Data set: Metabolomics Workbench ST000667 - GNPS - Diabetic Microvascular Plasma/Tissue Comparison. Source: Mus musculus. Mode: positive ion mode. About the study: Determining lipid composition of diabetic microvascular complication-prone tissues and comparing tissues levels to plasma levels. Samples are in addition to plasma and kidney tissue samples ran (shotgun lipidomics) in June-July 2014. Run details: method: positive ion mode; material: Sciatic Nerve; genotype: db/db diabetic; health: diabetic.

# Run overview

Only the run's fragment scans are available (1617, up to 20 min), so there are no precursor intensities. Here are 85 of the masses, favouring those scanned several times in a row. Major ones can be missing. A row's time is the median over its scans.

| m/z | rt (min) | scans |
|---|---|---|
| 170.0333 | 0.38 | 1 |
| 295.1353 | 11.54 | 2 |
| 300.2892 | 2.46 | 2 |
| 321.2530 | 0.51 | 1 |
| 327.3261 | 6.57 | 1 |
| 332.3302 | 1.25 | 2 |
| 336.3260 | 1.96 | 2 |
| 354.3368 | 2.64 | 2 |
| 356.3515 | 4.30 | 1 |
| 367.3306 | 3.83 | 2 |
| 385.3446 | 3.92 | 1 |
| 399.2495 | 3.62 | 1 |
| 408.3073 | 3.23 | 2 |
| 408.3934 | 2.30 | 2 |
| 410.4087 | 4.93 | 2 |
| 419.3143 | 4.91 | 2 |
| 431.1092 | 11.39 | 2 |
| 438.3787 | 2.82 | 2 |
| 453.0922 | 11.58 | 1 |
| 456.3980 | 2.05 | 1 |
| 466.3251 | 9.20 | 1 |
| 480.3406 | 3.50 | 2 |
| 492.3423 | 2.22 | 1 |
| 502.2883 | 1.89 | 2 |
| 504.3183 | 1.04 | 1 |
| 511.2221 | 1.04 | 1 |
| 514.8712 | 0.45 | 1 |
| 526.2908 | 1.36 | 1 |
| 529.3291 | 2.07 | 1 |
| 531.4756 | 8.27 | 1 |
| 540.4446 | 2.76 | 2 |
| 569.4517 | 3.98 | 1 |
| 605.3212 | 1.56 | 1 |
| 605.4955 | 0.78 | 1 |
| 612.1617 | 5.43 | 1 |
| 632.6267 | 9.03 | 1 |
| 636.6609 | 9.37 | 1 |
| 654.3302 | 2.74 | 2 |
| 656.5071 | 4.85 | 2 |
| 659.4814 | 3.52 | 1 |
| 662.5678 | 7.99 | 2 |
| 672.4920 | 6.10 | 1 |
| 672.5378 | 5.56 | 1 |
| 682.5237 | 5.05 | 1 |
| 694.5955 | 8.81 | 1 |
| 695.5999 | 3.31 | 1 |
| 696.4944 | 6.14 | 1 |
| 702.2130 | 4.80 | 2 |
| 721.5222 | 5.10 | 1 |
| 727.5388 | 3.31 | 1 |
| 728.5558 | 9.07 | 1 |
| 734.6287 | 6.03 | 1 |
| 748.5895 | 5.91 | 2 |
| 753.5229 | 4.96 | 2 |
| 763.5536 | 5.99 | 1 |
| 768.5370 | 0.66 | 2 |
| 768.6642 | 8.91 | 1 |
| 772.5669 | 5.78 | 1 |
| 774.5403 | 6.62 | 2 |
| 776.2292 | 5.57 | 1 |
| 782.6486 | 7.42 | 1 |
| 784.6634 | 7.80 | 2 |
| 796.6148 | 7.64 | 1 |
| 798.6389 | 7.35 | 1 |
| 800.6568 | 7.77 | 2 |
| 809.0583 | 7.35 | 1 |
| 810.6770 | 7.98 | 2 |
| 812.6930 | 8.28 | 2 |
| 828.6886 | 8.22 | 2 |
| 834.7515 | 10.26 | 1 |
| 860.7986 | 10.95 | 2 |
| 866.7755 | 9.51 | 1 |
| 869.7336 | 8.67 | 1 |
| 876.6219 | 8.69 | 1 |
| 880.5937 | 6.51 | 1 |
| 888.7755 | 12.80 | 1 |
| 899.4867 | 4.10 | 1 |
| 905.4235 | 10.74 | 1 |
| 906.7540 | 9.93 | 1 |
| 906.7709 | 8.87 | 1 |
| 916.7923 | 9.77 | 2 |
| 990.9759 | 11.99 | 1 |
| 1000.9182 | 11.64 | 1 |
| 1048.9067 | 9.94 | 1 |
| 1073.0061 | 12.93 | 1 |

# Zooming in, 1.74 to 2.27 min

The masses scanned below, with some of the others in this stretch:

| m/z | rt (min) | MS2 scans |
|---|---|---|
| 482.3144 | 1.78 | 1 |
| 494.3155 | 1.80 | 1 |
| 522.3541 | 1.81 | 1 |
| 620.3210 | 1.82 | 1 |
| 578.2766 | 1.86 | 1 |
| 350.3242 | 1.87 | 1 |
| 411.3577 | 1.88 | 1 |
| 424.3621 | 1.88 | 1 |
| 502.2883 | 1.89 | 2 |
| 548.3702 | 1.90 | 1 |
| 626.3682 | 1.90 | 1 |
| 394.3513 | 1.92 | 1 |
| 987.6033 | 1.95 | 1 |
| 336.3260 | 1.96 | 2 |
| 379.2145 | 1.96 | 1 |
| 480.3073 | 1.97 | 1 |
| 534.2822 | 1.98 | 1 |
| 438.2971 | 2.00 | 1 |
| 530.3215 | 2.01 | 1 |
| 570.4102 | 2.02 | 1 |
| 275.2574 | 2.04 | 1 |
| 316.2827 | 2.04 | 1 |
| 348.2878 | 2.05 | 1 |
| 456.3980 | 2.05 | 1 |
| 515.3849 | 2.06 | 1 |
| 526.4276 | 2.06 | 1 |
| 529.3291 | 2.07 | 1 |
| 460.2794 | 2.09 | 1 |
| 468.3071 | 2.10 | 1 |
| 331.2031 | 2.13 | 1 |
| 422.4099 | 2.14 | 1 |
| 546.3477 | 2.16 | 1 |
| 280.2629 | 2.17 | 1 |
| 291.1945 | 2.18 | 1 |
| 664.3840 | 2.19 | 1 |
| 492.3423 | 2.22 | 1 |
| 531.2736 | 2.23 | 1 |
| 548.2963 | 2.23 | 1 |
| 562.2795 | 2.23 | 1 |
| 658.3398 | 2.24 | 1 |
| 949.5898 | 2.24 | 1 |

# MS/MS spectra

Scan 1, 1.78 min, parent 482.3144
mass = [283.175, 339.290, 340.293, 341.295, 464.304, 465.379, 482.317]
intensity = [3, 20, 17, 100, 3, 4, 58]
No confident match or formula.

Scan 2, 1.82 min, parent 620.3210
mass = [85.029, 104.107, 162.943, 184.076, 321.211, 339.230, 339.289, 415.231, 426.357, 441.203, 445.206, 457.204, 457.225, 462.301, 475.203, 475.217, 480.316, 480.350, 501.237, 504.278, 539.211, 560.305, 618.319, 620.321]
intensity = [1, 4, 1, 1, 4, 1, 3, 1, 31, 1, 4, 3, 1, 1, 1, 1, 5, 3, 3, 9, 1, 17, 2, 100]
Mass differences fit C2H4O2 to 560.305. By mass alone: 104.107 C5H14NO+. Formula candidates: C29H50NO13+, score 0.10.

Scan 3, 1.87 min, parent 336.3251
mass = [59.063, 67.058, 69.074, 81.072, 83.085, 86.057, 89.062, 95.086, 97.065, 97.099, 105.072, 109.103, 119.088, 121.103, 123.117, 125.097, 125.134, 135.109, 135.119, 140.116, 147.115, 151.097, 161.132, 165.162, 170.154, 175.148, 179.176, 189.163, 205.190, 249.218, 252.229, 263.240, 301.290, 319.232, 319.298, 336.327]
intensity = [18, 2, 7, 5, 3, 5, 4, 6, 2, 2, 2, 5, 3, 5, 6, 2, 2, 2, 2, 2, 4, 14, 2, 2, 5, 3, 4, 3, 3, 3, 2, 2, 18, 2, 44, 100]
Ion C22H42NO+, likely [M+H]+ of C22H41NO; structure open. A better scan would help confirm this.
Peak formulas, by exact mass: 83.085 C6H11+; 95.086 C7H11+; 97.065 C6H9O+; 123.117 C9H15+; 125.134 C9H17+; 161.132 C12H17+; 170.154 C10H20NO+ (loss of C12H22); 175.148 C13H19+; 301.290 C22H37+ (loss of H2O + NH3); 319.298 C22H39O+ (loss of NH3); 336.327 precursor

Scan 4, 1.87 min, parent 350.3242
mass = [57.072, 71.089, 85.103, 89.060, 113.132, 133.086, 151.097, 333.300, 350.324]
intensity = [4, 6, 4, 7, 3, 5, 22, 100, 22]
Tentatively 2-[2-(2-tridecoxyethoxy)ethoxy]ethanol, CCCCCCCCCCCCCOCCOCCOCCO or a related isomer (C19H40O4, [M+NH4]+).
Ranked candidates for C19H40O4 [M+NH4]+: 0.35 2-[2-(2-tridecoxyethoxy)ethoxy]ethanol, CCCCCCCCCCCCCOCCOCCOCCO; 0.05 2-[2-[2-(11-methyldodecoxy)ethoxy]ethoxy]ethanol, CC(C)CCCCCCCCCCOCCOCCOCCO; 0.60 none of these
Peak formulas, by exact mass: 151.097 C6H15O4+ (loss of C13H29N); 333.300 C19H41O4+ (loss of NH3); 350.324 precursor

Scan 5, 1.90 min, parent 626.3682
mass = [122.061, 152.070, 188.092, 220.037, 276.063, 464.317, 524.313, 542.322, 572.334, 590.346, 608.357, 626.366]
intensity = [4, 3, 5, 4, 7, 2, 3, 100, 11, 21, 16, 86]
Formula candidates: C36H52NO8+, score 0.51. Assuming C36H52NO8+: assigned product ions: 608.357 C36H50NO7+, 590.346 C36H48NO6+, 188.092 C8H14NO4+, 122.061 C7H8NO+.

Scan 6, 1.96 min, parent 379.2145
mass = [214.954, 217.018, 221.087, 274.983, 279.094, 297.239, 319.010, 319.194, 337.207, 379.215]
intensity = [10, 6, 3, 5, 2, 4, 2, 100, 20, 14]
Mass differences fit C2H2O to 337.207, C2H4O2 to 319.194.

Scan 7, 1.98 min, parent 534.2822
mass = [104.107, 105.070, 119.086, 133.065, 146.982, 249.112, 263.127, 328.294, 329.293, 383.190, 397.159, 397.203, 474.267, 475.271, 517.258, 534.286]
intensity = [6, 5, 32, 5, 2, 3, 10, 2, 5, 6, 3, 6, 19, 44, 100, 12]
Mass differences fit NH3 to 517.258, C2H4O2 to 474.267. By mass alone: 119.086 C9H11+, 105.070 C8H9+, 104.107 C5H14NO+.

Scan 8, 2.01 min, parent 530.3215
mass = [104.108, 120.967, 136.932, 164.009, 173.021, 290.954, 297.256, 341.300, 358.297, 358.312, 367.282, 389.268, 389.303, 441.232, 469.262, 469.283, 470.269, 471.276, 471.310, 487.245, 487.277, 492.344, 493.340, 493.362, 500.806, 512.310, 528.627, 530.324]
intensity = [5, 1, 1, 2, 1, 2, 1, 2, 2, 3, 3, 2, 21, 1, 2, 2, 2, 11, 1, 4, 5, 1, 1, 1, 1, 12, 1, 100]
A weak lead: LPE 22:4, C27H48NO7P, [M+H]+.
Peak formulas, by exact mass: 104.108 C5H14NO+; 297.256 C22H33+; 358.297 C20H40NO4+ (loss of C7H9O3P); 358.312 C24H40NO+ (loss of C3H9O6P); 367.282 C22H39O4+ (loss of C5H10NO3P); 389.268 C24H37O4+; 389.303 C25H41O3+ (loss of C2H8NO4P); 470.269 C24H41NO6P+ (loss of C3H8O); 512.310 C27H47NO6P+ (loss of H2O); 530.324 precursor

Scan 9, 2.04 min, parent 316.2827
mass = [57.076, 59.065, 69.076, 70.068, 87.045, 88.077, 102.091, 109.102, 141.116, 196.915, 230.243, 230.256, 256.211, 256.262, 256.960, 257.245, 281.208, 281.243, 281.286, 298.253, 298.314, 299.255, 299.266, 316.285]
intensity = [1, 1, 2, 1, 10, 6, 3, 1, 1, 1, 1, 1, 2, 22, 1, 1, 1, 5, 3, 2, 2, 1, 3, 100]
Mass differences fit C2H4O2 to 256.262. Formula candidates: C18H38NO3+, score 0.58. Assuming C18H38NO3+: fragments: 256.262 C16H34NO+, 109.102 C8H13+, 102.091 C5H12NO+, 88.077 C4H10NO+, 87.045 C4H7O2+.

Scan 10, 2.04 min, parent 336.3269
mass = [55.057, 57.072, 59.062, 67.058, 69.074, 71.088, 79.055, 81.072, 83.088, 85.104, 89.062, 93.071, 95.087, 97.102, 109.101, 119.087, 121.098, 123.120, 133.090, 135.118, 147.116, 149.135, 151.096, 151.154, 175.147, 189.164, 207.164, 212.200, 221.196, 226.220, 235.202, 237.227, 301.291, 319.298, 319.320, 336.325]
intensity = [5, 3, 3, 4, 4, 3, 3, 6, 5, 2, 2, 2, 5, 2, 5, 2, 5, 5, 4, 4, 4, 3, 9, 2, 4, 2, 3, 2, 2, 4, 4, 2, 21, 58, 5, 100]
Tentative composition C22H42NO+. A better scan would help confirm this.
Peak formulas, by exact mass: 79.055 C6H7+; 97.102 C7H13+; 109.101 C8H13+; 135.118 C10H15+; 147.116 C11H15+; 175.147 C13H19+; 301.291 C22H37+ (loss of H2O + NH3); 319.298 C22H39O+ (loss of NH3); 336.325 precursor

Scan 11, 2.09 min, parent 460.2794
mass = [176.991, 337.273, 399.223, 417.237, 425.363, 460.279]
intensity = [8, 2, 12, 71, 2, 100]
A weak lead: LPE O-16:1, C21H44NO6P, [M+Na]+.
Peak formulas, by exact mass: 176.991 C3H7NaO5P+; 417.237 C19H39NaO6P+ (loss of C2H5N); 460.279 precursor

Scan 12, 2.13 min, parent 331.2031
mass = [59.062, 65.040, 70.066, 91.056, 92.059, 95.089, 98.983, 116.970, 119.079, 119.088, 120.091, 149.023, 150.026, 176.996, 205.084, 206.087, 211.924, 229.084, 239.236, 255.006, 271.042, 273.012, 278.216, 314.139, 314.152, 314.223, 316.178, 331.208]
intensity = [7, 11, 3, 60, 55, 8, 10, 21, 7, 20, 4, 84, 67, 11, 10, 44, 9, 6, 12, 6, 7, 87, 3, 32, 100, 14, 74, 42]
By mass alone: 65.040 C5H5+, 59.062 C2H7N2+.

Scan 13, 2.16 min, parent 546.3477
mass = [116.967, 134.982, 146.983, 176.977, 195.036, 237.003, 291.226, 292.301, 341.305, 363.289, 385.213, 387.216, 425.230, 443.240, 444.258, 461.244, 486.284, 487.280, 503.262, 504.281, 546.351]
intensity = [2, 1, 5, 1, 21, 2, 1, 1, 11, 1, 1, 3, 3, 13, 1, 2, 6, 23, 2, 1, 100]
A weak lead: LPC 18:0 or its isomer PC O-18:0, C26H54NO7P, [M+Na]+.
Peak formulas, by exact mass: 146.983 C2H5NaO4P+; 292.301 C20H38N+; 341.305 C21H41O3+; 487.280 C23H45NaO7P+ (loss of C3H9N); 546.351 precursor

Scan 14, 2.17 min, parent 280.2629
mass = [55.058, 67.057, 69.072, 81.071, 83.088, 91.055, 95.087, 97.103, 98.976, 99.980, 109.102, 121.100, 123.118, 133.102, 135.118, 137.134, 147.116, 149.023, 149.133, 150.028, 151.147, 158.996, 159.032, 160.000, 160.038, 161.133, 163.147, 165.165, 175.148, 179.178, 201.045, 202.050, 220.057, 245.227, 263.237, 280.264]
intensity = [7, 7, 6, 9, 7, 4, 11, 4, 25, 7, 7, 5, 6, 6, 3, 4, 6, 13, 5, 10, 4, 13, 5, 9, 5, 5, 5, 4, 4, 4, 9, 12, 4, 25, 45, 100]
Tentative composition C18H34NO+.

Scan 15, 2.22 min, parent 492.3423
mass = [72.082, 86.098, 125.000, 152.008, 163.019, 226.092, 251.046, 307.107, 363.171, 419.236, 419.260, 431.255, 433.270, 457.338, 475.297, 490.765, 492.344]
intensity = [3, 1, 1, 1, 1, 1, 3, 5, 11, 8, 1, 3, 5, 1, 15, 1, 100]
Mass differences fit C3H9N to 433.270. By mass alone: 72.082 C4H10N+.

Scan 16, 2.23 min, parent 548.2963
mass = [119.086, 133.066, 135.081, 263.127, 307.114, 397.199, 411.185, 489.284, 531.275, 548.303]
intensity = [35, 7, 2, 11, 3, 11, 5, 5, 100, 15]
Ion C33H42NO6+, likely [M+NH4]+ of C33H38O6; structure open.
Peak formulas, by exact mass: 119.086 C9H11+; 133.066 C9H9O+; 263.127 C15H19O4+; 397.199 C24H29O5+ (loss of C9H13NO); 531.275 C33H39O6+ (loss of NH3); 548.303 precursor

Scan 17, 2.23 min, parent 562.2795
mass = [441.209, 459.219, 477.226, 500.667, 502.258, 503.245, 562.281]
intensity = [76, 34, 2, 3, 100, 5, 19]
Formula candidates: C25H49KNO8S+, score 0.11.

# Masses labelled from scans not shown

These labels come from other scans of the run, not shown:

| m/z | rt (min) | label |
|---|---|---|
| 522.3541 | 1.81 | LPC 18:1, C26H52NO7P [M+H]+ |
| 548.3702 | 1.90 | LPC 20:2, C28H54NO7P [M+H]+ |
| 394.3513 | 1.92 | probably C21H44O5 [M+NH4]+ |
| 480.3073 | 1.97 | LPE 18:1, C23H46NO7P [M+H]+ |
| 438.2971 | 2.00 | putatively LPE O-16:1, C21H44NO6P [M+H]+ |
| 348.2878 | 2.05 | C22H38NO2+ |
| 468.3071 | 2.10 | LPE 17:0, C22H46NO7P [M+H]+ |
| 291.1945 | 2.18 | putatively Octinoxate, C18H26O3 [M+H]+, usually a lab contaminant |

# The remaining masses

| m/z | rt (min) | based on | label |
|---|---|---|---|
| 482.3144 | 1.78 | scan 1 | unlabelled |
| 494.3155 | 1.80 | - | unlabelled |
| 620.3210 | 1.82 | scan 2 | unlabelled |
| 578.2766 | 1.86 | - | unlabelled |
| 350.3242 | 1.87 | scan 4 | tentatively 2-[2-(2-tridecoxyethoxy)ethoxy]ethanol or an isomer, C19H40O4 [M+NH4]+, usually a lab contaminant |
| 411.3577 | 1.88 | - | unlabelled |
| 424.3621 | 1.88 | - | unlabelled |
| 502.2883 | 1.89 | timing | probably [M+Na]+ of the molecule that gives 480.3073 (LPE 18:1) |
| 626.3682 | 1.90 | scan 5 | unlabelled |
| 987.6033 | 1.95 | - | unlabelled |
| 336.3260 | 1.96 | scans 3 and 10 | probably C22H41NO [M+H]+ |
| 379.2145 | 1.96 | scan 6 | unlabelled |
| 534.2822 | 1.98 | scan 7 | unlabelled |
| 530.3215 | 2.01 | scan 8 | tentatively LPE 22:4, C27H48NO7P [M+H]+ |
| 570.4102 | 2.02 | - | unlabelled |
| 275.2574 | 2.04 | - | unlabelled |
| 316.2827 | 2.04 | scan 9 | unlabelled |
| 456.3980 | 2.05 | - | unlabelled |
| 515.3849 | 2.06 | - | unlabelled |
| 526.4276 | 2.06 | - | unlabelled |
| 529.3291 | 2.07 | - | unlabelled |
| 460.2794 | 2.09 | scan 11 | tentatively LPE O-16:1, C21H44NO6P [M+Na]+ |
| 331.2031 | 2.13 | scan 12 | unlabelled |
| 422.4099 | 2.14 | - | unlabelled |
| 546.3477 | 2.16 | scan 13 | tentatively LPC 18:0 or its isomer PC O-18:0, C26H54NO7P [M+Na]+ |
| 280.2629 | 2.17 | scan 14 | tentatively C18H34NO+ |
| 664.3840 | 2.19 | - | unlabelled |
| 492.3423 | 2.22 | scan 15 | unlabelled |
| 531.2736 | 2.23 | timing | probably [M+H]+ of the molecule that gives 548.2963 (C33H38O6) |
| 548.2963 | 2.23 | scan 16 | probably C33H38O6 [M+NH4]+ |
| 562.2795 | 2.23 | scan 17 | unlabelled |
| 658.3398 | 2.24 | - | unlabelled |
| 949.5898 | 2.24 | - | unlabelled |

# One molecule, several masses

- At 1.97 min, 2 masses probably come from one molecule, LPE 18:1 (C23H46NO7P): 480.3073 [M+H]+ and 502.2883 [M+Na]+.
- At 2.23 min, 2 masses probably come from one molecule, C33H38O6: 548.2963 [M+NH4]+ and 531.2736 [M+H]+.